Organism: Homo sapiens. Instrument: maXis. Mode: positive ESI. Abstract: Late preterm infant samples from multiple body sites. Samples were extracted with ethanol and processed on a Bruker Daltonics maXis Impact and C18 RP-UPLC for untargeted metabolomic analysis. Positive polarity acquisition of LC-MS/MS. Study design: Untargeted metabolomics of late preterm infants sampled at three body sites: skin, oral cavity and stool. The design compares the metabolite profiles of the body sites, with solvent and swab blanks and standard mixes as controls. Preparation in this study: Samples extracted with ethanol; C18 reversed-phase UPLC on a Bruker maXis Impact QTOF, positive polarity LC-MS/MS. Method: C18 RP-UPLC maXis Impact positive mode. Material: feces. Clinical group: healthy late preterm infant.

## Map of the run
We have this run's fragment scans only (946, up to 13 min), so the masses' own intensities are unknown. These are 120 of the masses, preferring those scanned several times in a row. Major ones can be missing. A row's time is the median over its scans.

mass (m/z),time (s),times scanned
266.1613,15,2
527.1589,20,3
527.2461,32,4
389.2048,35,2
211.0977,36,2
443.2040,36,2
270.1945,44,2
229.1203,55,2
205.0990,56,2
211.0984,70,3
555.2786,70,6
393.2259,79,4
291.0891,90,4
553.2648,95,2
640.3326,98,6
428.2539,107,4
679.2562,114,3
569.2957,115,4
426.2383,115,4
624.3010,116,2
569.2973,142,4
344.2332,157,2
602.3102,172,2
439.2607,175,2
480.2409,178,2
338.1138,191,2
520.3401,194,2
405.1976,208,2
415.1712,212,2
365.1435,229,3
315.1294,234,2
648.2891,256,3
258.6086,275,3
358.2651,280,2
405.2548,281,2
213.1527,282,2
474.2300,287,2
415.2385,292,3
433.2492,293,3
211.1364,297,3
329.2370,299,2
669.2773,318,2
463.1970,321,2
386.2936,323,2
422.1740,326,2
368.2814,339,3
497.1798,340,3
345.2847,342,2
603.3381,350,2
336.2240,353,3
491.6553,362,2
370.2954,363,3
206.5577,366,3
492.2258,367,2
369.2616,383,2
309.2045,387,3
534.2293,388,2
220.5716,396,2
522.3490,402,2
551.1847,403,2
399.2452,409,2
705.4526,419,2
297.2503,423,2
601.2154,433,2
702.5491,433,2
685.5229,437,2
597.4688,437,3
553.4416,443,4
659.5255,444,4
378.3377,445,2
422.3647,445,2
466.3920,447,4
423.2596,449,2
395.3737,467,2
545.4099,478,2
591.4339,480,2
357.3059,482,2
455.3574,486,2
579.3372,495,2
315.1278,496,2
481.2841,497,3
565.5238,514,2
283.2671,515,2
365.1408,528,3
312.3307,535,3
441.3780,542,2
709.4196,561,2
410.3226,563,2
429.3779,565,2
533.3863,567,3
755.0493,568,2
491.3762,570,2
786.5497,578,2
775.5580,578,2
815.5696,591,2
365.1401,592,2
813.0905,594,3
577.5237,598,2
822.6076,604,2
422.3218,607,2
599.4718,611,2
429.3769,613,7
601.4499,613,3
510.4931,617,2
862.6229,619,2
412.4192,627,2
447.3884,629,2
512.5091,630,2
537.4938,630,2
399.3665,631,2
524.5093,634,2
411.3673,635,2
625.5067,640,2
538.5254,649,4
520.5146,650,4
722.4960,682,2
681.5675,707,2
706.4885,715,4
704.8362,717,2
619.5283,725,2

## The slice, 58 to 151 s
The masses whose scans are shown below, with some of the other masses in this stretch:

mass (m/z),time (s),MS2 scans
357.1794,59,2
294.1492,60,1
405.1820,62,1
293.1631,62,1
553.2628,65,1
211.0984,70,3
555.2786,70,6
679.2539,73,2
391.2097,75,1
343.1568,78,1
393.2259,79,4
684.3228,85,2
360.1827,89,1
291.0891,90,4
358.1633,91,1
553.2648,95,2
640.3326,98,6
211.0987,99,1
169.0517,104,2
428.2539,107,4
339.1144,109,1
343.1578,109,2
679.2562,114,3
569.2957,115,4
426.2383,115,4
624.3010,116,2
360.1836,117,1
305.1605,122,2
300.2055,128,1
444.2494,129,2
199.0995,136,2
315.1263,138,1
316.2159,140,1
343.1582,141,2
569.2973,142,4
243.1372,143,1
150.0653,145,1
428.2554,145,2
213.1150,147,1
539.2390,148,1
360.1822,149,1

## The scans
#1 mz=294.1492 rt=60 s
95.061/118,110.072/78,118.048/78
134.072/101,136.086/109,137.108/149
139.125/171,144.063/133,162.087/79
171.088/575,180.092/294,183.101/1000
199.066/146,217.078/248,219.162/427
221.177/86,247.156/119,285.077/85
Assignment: By mass alone: 139.125 C8H15N2+, 137.108 C8H13N2+.

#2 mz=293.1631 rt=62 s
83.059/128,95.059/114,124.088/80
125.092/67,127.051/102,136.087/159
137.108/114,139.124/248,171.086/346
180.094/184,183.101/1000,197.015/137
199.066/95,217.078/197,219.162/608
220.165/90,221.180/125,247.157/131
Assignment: Tentative composition C14H21N4O3+. This scan alone may not settle the call. Confidence 0.90.
Peak assignments: m/z 83.059 C4H7N2+; m/z 95.059 C5H7N2+ loss of C9H14N2O3; m/z 127.051 C5H7N2O2+ loss of C9H14N2O; m/z 136.087 C7H10N3+ loss of C7H11NO3; m/z 137.108 C8H13N2+ loss of C6H8N2O3; m/z 139.124 C8H15N2+ loss of C6H6N2O3; m/z 171.086 C6H11N4O2+ loss of C8H10O; m/z 183.101 C10H15O3+ loss of C4H6N4; m/z 247.157 C13H19N4O+ loss of CH2O2

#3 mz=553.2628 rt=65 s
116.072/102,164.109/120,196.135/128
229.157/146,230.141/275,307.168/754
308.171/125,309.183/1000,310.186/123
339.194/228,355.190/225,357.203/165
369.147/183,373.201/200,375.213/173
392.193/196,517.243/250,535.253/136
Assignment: Tentative composition C23H41N2O13+. Confidence 0.52.
Peak assignments: m/z 116.072 C5H10NO2+; m/z 164.109 C10H14NO+; m/z 196.135 C11H18NO2+; m/z 229.157 C11H21N2O3+; m/z 230.141 C11H20NO4+; m/z 369.147 C13H25N2O10+ loss of C10H16O3; m/z 375.213 C17H31N2O7+ loss of C6H10O6; m/z 392.193 C17H30NO9+ loss of C6H11NO4; m/z 517.243 C23H37N2O11+ loss of 2 H2O; m/z 535.253 C23H39N2O12+ loss of H2O

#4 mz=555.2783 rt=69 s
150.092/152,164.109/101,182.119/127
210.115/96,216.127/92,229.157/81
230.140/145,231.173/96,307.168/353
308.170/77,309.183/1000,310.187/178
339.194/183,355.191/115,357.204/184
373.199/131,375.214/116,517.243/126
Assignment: Mass differences fit C6H12O6 to 375.214.

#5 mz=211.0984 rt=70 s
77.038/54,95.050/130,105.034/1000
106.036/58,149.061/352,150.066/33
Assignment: [M+H]+ of C11H14O4, probably 2-(2-Hydroxyethoxy)ethyl benzoate, O=C(OCCOCCO)c1ccccc1. Confidence 0.75. Likely class: Benzene and substituted derivatives.
Chance of each structure for C11H14O4 [M+H]+: 0.75 2-(2-Hydroxyethoxy)ethyl benzoate, O=C(OCCOCCO)c1ccccc1; 0.25 none of these
Peak assignments: m/z 77.038 C6H5+ phenyl; m/z 95.050 C6H7O+ loss of C5H8O3; m/z 105.034 C7H5O+ benzoyl; m/z 149.061 C9H9O2+ (piece *CCOC(=O)c1ccccc1)

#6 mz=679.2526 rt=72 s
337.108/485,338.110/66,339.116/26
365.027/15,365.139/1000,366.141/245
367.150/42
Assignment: Tentative formulas, best first: C40H39O10+ 0.13.

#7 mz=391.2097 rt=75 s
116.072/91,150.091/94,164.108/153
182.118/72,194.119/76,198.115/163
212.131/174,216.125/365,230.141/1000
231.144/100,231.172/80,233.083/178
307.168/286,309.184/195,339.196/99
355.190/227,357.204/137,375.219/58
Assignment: Likely formula C17H30N2O8 ([M+H]+, ion C17H31N2O8+). Confidence 0.87. Likely class: Carboxylic acids and derivatives.
Chance of each structure for C17H30N2O8 [M+H]+: 0.17 CC(C)CC(NCC(=O)C(O)C(O)C(O)CO)C(=O)N1CCCC1C(=O)O (in silico); 0.03 CCC(C)C(NCC(=O)C(O)C(O)C(O)CO)C(=O)N1CCCC1C(=O)O (in silico); 0.80 none of these
Peak assignments: m/z 116.072 C5H10NO2+; m/z 150.091 C9H12NO+; m/z 164.108 C10H14NO+; m/z 182.118 C10H16NO2+; m/z 194.119 C11H16NO2+ loss of C6H15NO6; m/z 216.125 C10H18NO4+ loss of C7H13NO4; m/z 230.141 C11H20NO4+ loss of C6H11NO4; m/z 231.172 C11H23N2O3+ loss of C6H8O5; m/z 307.168 C16H23N2O4+; m/z 309.184 C16H25N2O4+; m/z 355.190 C17H27N2O6+ loss of 2 H2O

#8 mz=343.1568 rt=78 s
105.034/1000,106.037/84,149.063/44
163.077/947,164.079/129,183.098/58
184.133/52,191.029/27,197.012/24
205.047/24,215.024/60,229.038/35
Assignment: Tentatively Di(propylene glycol) dibenzoate, CC(COCC(C)OC(=O)c1ccccc1)OC(=O)c1ccccc1 or a related isomer (C20H22O5, [M+H]+). This scan alone may not settle the call. Confidence 0.65.
Chance of each structure for C20H22O5 [M+H]+: 0.40 Di(propylene glycol) dibenzoate, CC(COCC(C)OC(=O)c1ccccc1)OC(=O)c1ccccc1; 0.18 3-(3-benzoyloxypropoxy)propyl benzoate, O=C(OCCCOCCCOC(=O)c1ccccc1)c1ccccc1; 0.10 2-(2-benzoyloxypropoxy)propyl benzoate, CC(COC(=O)c1ccccc1)OCC(C)OC(=O)c1ccccc1; 0.09 3-(2-benzoyloxypropoxy)propyl benzoate, CC(COCCCOC(=O)c1ccccc1)OC(=O)c1ccccc1; 0.23 none of these
Peak assignments: m/z 105.034 C7H5O+; m/z 163.077 C10H11O2+ loss of C10H12O3

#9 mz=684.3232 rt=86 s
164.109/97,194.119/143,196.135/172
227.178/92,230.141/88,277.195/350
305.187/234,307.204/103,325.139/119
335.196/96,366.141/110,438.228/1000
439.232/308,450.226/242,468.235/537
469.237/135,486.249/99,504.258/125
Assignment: Mass differences fit C6H12O6 to 504.258. Tentative formulas, best first: C33H50NO14+ 0.60; C40H46NO9+ 0.12. Assuming C33H50NO14+: assigned ions: 504.258 C27H38NO8+, 486.249 C27H36NO7+, 366.141 C14H24NO10+, 307.204 C22H27O+, 305.187 C22H25O+, 277.195 C21H25+, 230.141 C11H20NO4+, 227.178 C17H23+, 196.135 C11H18NO2+, 194.119 C11H16NO2+, 164.109 C10H14NO+.

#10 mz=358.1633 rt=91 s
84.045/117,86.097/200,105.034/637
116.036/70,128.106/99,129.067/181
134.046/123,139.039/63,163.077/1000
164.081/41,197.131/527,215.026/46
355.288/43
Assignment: Likely formula C15H23N3O7 ([M+H]+, ion C15H24N3O7+). Confidence 0.84.
Peak assignments: m/z 84.045 C4H6NO+; m/z 86.097 C5H12N+; m/z 105.034 C7H5O+; m/z 116.036 C4H6NO3+; m/z 128.106 C7H14NO+; m/z 129.067 C5H9N2O2+; m/z 134.046 C4H8NO4+; m/z 139.039 C7H7O3+; m/z 163.077 C10H11O2+ loss of C5H13N3O5; m/z 197.131 C10H17N2O2+ loss of C5H7NO5

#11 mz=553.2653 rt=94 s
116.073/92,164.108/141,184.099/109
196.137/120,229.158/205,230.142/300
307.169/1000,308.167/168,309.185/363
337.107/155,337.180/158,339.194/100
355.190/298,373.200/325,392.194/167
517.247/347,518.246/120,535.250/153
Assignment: Mass differences fit 2 H2O to 517.247, C6H12O6 to 373.200, C12H20O10 to 229.158. By mass alone: 116.073 C5H10NO2+.

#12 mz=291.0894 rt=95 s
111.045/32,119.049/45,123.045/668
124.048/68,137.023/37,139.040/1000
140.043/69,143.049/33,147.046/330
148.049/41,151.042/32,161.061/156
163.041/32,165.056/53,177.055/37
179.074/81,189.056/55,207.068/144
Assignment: [M+H]+ of C15H14O6, probably epicatechin, Oc1cc(O)c2c(c1)OC(c1ccc(O)c(O)c1)C(O)C2. Confidence 0.82.
Chance of each structure for C15H14O6 [M+H]+: 0.82 epicatechin, Oc1cc(O)c2c(c1)OC(c1ccc(O)c(O)c1)C(O)C2; 0.18 none of these
Peak assignments: m/z 119.049 C8H7O+ loss of C7H8O5; m/z 123.045 C7H7O2+ loss of C8H8O4; m/z 139.040 C7H7O3+ loss of C8H8O3; m/z 147.046 C9H7O2+ loss of C6H8O4; m/z 161.061 C10H9O2+ loss of C5H6O4; m/z 165.056 C9H9O3+ loss of C6H6O3; m/z 189.056 C11H9O3+ loss of C4H6O3; m/z 207.068 C11H11O4+ loss of C4H4O2

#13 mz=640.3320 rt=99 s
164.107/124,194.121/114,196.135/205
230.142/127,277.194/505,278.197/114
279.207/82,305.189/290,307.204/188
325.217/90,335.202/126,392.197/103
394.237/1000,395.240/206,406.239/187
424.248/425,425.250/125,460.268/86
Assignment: Tentative formulas, best first: C32H51NO10P+ 0.17; C36H50NO7S+ 0.13.

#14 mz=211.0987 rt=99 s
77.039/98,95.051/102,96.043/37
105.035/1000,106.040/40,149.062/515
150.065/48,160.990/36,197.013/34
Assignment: [M+H]+ of C11H14O4, probably 2-(2-Hydroxyethoxy)ethyl benzoate, O=C(OCCOCCO)c1ccccc1. Confidence 0.75. Likely class: Benzene and substituted derivatives.
Chance of each structure for C11H14O4 [M+H]+: 0.75 2-(2-Hydroxyethoxy)ethyl benzoate, O=C(OCCOCCO)c1ccccc1; 0.25 none of these
Peak assignments: m/z 77.039 C6H5+ phenyl; m/z 95.051 C6H7O+ loss of C5H8O3; m/z 105.035 C7H5O+ benzoyl; m/z 149.062 C9H9O2+ (piece *CCOC(=O)c1ccccc1)

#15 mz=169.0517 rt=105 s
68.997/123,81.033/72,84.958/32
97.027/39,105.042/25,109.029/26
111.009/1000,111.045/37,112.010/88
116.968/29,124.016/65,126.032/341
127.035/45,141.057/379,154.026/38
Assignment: [M+H]+ of C8H8O4; best candidate, uncertain: 2,6-Dimethoxyquinone, COC1=CC(=O)C=C(OC)C1=O. Confidence 0.60. Likely class: Organooxygen compounds.
Chance of each structure for C8H8O4 [M+H]+: 0.60 2,6-Dimethoxyquinone, COC1=CC(=O)C=C(OC)C1=O; 0.14 2,5-Dimethoxy-1,4-benzoquinone, COC1=CC(=O)C(OC)=CC1=O; 0.05 4,5-dimethoxycyclohexa-3,5-diene-1,2-dione, COC1=CC(=O)C(=O)C=C1OC; 0.04 3,5-dimethoxycyclohexa-3,5-diene-1,2-dione, COC1=CC(=O)C(=O)C(OC)=C1; 0.17 none of these
Peak assignments: m/z 68.997 C3HO2+ loss of C5H8O2; m/z 81.033 C5H5O+ loss of C3H4O3; m/z 111.009 C5H3O3+ loss of C3H6O

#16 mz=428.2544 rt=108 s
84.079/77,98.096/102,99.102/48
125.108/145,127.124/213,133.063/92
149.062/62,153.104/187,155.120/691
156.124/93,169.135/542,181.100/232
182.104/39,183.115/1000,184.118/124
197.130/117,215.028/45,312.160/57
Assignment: Likely formula C19H33N5O6 ([M+H]+, ion C19H34N5O6+). Confidence 0.88. Likely class: Carboxylic acids and derivatives.
Peak assignments: m/z 98.096 C6H12N+; m/z 125.108 C7H13N2+; m/z 127.124 C7H15N2+; m/z 153.104 C8H13N2O+; m/z 155.120 C8H15N2O+; m/z 169.135 C9H17N2O+; m/z 181.100 C14H13+; m/z 183.115 C9H15N2O2+; m/z 197.130 C10H17N2O2+

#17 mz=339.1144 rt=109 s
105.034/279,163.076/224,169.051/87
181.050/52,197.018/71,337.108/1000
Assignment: [M+Na]+ of C18H18O5; best candidate, uncertain: Diethylene glycol dibenzoate, O=C(OCCOCCOC(=O)c1ccccc1)c1ccccc1. The selected precursor is its M+2 isotope peak. Confidence 0.65.

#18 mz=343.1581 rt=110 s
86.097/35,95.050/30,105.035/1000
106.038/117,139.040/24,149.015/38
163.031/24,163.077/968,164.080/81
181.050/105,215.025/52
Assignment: [M+H]+ of C20H22O5; best candidate, uncertain: Di(propylene glycol) dibenzoate, CC(COCC(C)OC(=O)c1ccccc1)OC(=O)c1ccccc1. Confidence 0.60. Likely class: Benzene and substituted derivatives.
Chance of each structure for C20H22O5 [M+H]+: 0.60 Di(propylene glycol) dibenzoate, CC(COCC(C)OC(=O)c1ccccc1)OC(=O)c1ccccc1; 0.11 2-(2-benzoyloxypropoxy)propyl benzoate, CC(COC(=O)c1ccccc1)OCC(C)OC(=O)c1ccccc1; 0.10 3-(3-benzoyloxypropoxy)propyl benzoate, O=C(OCCCOCCCOC(=O)c1ccccc1)c1ccccc1; 0.09 2-(1-benzoyloxypropan-2-yloxy)propyl benzoate, CC(COC(=O)c1ccccc1)OC(C)COC(=O)c1ccccc1; 0.10 none of these
Peak assignments: m/z 105.035 C7H5O+; m/z 163.077 C10H11O2+ loss of C10H12O3; m/z 181.050 C9H9O4+ loss of C11H14O

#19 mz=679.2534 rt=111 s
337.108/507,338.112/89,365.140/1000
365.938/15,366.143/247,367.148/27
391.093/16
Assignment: Tentative formulas, best first: C40H39O10+ 0.22.

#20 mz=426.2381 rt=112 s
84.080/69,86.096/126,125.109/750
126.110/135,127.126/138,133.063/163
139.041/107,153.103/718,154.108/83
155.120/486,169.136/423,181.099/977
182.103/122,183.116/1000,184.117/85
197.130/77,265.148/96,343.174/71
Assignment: By mass alone: 125.109 C7H13N2+, 86.096 C5H12N+, 84.080 C5H10N+.

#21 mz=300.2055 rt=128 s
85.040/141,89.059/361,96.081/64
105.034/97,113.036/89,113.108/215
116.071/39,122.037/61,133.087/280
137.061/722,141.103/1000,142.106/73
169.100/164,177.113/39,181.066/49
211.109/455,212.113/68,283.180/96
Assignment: The ion is C12H30NO7+. This scan alone may not settle the call. Some main peaks are unassigned, so the spectrum may be mixed.

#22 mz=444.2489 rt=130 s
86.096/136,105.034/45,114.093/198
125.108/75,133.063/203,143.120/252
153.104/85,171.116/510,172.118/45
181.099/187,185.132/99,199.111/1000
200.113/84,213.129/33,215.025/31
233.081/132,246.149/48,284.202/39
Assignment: Likely formula C19H33N5O7 ([M+H]+, ion C19H34N5O7+). Confidence 0.82.
Peak assignments: m/z 86.096 C5H12N+; m/z 105.034 C7H5O+; m/z 114.093 C6H12NO+; m/z 125.108 C7H13N2+; m/z 133.063 C4H9N2O3+; m/z 143.120 C7H15N2O+; m/z 153.104 C8H13N2O+; m/z 171.116 C13H15+; m/z 181.099 C9H13N2O2+; m/z 185.132 C14H17+; m/z 199.111 C14H15O+; m/z 246.149 C15H20NO2+ loss of C4H14N4O5

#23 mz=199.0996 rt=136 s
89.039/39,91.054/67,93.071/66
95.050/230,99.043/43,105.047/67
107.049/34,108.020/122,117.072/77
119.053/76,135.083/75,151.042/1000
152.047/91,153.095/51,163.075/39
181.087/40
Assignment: Likely formula C10H14O4 ([M+H]+, ion C10H15O4+). Some main peaks are unassigned, so the spectrum may be mixed.

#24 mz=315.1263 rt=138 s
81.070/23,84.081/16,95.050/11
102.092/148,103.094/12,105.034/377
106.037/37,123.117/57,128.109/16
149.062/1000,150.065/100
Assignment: Tentative composition C18H19O5+. Some main peaks are unassigned, so the spectrum may be mixed.

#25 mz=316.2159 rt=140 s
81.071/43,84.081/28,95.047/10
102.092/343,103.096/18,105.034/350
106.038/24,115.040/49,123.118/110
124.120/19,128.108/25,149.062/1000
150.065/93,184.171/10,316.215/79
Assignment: Likely formula C16H29NO5 ([M+H]+, ion C16H30NO5+). This scan alone may not settle the call. Confidence 0.74.
Peak assignments: m/z 81.071 C6H9+; m/z 102.092 C5H12NO+; m/z 105.034 C7H5O+; m/z 115.040 C5H7O3+; m/z 123.118 C9H15+ loss of C7H15NO5; m/z 149.062 C9H9O2+; m/z 316.215 C16H30NO5+ (precursor)

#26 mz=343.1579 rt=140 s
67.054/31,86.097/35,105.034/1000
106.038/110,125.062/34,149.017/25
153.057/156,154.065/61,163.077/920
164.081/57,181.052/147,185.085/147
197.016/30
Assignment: [M+H]+ of C20H22O5; best candidate, uncertain: Di(propylene glycol) dibenzoate, CC(COCC(C)OC(=O)c1ccccc1)OC(=O)c1ccccc1. Confidence 0.59. Likely class: Benzene and substituted derivatives.
Chance of each structure for C20H22O5 [M+H]+: 0.59 Di(propylene glycol) dibenzoate, CC(COCC(C)OC(=O)c1ccccc1)OC(=O)c1ccccc1; 0.11 2-(2-benzoyloxypropoxy)propyl benzoate, CC(COC(=O)c1ccccc1)OCC(C)OC(=O)c1ccccc1; 0.10 3-(3-benzoyloxypropoxy)propyl benzoate, O=C(OCCCOCCCOC(=O)c1ccccc1)c1ccccc1; 0.09 2-(1-benzoyloxypropan-2-yloxy)propyl benzoate, CC(COC(=O)c1ccccc1)OC(C)COC(=O)c1ccccc1; 0.11 none of these
Peak assignments: m/z 105.034 C7H5O+; m/z 153.057 C8H9O3+ loss of C12H14O2; m/z 163.077 C10H11O2+ loss of C10H12O3; m/z 181.052 C9H9O4+ loss of C11H14O

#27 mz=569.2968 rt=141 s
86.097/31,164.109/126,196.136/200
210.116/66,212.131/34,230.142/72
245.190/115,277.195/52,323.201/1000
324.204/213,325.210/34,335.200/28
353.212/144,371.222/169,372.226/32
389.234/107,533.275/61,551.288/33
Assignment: Mass differences fit C6H12O6 to 389.234, C12H20O10 to 245.190.

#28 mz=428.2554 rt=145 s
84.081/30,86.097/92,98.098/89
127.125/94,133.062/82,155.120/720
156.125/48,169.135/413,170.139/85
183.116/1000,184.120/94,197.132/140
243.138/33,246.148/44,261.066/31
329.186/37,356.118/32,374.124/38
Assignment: Likely formula C19H33N5O6 ([M+H]+, ion C19H34N5O6+). Confidence 0.84. Likely class: Carboxylic acids and derivatives. This scan alone may not settle the call.
Peak assignments: m/z 86.097 C5H12N+; m/z 98.098 C6H12N+; m/z 127.125 C7H15N2+; m/z 133.062 C4H9N2O3+; m/z 169.135 C9H17N2O+; m/z 183.116 C14H15+; m/z 197.132 C15H17+

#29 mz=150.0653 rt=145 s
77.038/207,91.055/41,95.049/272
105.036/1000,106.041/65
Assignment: Likely formula C7H7N3O ([M+H]+, ion C7H8N3O+). Some main peaks are unassigned, so the spectrum may be mixed.

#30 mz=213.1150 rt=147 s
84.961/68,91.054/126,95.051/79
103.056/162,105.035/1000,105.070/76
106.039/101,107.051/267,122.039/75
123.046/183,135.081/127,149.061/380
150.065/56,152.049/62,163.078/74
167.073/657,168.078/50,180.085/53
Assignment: Likely formula C11H16O4 ([M+H]+, ion C11H17O4+). This scan alone may not settle the call. Confidence 0.79.
Chance of each structure for C11H16O4 [M+H]+: 0.10 4-(3-hydroxypropyl)-2,6-dimethoxyphenol, COc1cc(CCCO)cc(OC)c1O; 0.03 2-[2-hydroxyethoxy(phenyl)methoxy]ethanol, OCCOC(OCCO)c1ccccc1; 0.87 none of these
Peak assignments: m/z 91.054 C7H7+ loss of C4H10O4; m/z 95.051 C6H7O+ loss of C5H10O3; m/z 103.056 C8H7+; m/z 105.035 C7H5O+; m/z 105.070 C8H9+ loss of C3H8O4; m/z 107.051 C7H7O+ loss of C4H10O3; m/z 123.046 C7H7O2+ loss of C4H10O2; m/z 135.081 C9H11O+ loss of C2H6O3; m/z 149.061 C9H9O2+

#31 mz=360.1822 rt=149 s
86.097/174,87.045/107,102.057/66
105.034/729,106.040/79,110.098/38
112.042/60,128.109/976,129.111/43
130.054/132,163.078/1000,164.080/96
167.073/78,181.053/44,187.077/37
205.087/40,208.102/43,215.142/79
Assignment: Tentative composition C20H26NO5+. This scan alone may not settle the call. Confidence 0.82.
Chance of each structure for C20H22O5 [M+NH4]+: 0.09 Di(propylene glycol) dibenzoate, CC(COCC(C)OC(=O)c1ccccc1)OC(=O)c1ccccc1; 0.03 2-(2-benzoyloxypropoxy)propyl benzoate, CC(COC(=O)c1ccccc1)OCC(C)OC(=O)c1ccccc1; 0.03 3-(2-benzoyloxypropoxy)propyl benzoate, CC(COCCCOC(=O)c1ccccc1)OC(=O)c1ccccc1; 0.85 none of these
Peak assignments: m/z 86.097 C5H12N+; m/z 87.045 C4H7O2+; m/z 102.057 C4H8NO2+; m/z 105.034 C7H5O+; m/z 128.109 C7H14NO+; m/z 215.142 C15H19O+ loss of C5H7NO4

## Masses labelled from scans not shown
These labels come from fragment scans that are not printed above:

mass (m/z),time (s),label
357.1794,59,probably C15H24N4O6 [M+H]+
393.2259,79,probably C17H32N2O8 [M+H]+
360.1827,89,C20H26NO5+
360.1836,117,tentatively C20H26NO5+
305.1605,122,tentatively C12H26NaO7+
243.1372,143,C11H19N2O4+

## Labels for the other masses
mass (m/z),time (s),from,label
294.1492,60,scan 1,unassigned
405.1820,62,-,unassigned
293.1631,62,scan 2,tentatively C14H21N4O3+
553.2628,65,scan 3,tentatively C23H41N2O13+
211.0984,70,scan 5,"likely 2-(2-Hydroxyethoxy)ethyl benzoate, C11H14O4 [M+H]+, usually a lab contaminant"
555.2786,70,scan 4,unassigned
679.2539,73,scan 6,unassigned
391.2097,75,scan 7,probably C17H30N2O8 [M+H]+
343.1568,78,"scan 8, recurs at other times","tentatively Di(propylene glycol) dibenzoate or an isomer, C20H22O5 [M+H]+, usually a lab contaminant (perhaps background, or a peak's tail)"
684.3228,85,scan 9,unassigned
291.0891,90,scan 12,"likely epicatechin, C15H14O6 [M+H]+"
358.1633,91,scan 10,probably C15H23N3O7 [M+H]+
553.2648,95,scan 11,unassigned
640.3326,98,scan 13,unassigned
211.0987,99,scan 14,"likely 2-(2-Hydroxyethoxy)ethyl benzoate, C11H14O4 [M+H]+, usually a lab contaminant"
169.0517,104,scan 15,"tentatively 2,6-Dimethoxyquinone, C8H8O4 [M+H]+"
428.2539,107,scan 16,probably C19H33N5O6 [M+H]+
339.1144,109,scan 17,perhaps an isotope peak of C18H18NaO5+
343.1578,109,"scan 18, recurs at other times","tentatively Di(propylene glycol) dibenzoate, C20H22O5 [M+H]+, usually a lab contaminant (perhaps background, or a peak's tail)"
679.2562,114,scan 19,unassigned
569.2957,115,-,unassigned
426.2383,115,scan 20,unassigned
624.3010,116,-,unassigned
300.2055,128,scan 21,probably C12H30NO7+ (the spectrum may be mixed)
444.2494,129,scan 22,probably C19H33N5O7 [M+H]+
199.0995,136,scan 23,probably C10H14O4 [M+H]+ (the spectrum may be mixed)
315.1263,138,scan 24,tentatively C18H19O5+ (the spectrum may be mixed)
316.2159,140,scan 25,probably C16H29NO5 [M+H]+
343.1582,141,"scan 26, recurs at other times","tentatively Di(propylene glycol) dibenzoate, C20H22O5 [M+H]+, usually a lab contaminant (perhaps background, or a peak's tail)"
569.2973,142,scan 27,unassigned
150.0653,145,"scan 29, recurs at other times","probably C7H7N3O [M+H]+ (the spectrum may be mixed) (perhaps background, or a peak's tail)"
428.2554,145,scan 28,probably C19H33N5O6 [M+H]+
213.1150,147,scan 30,probably C11H16O4 [M+H]+
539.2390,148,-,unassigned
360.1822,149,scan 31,tentatively C20H26NO5+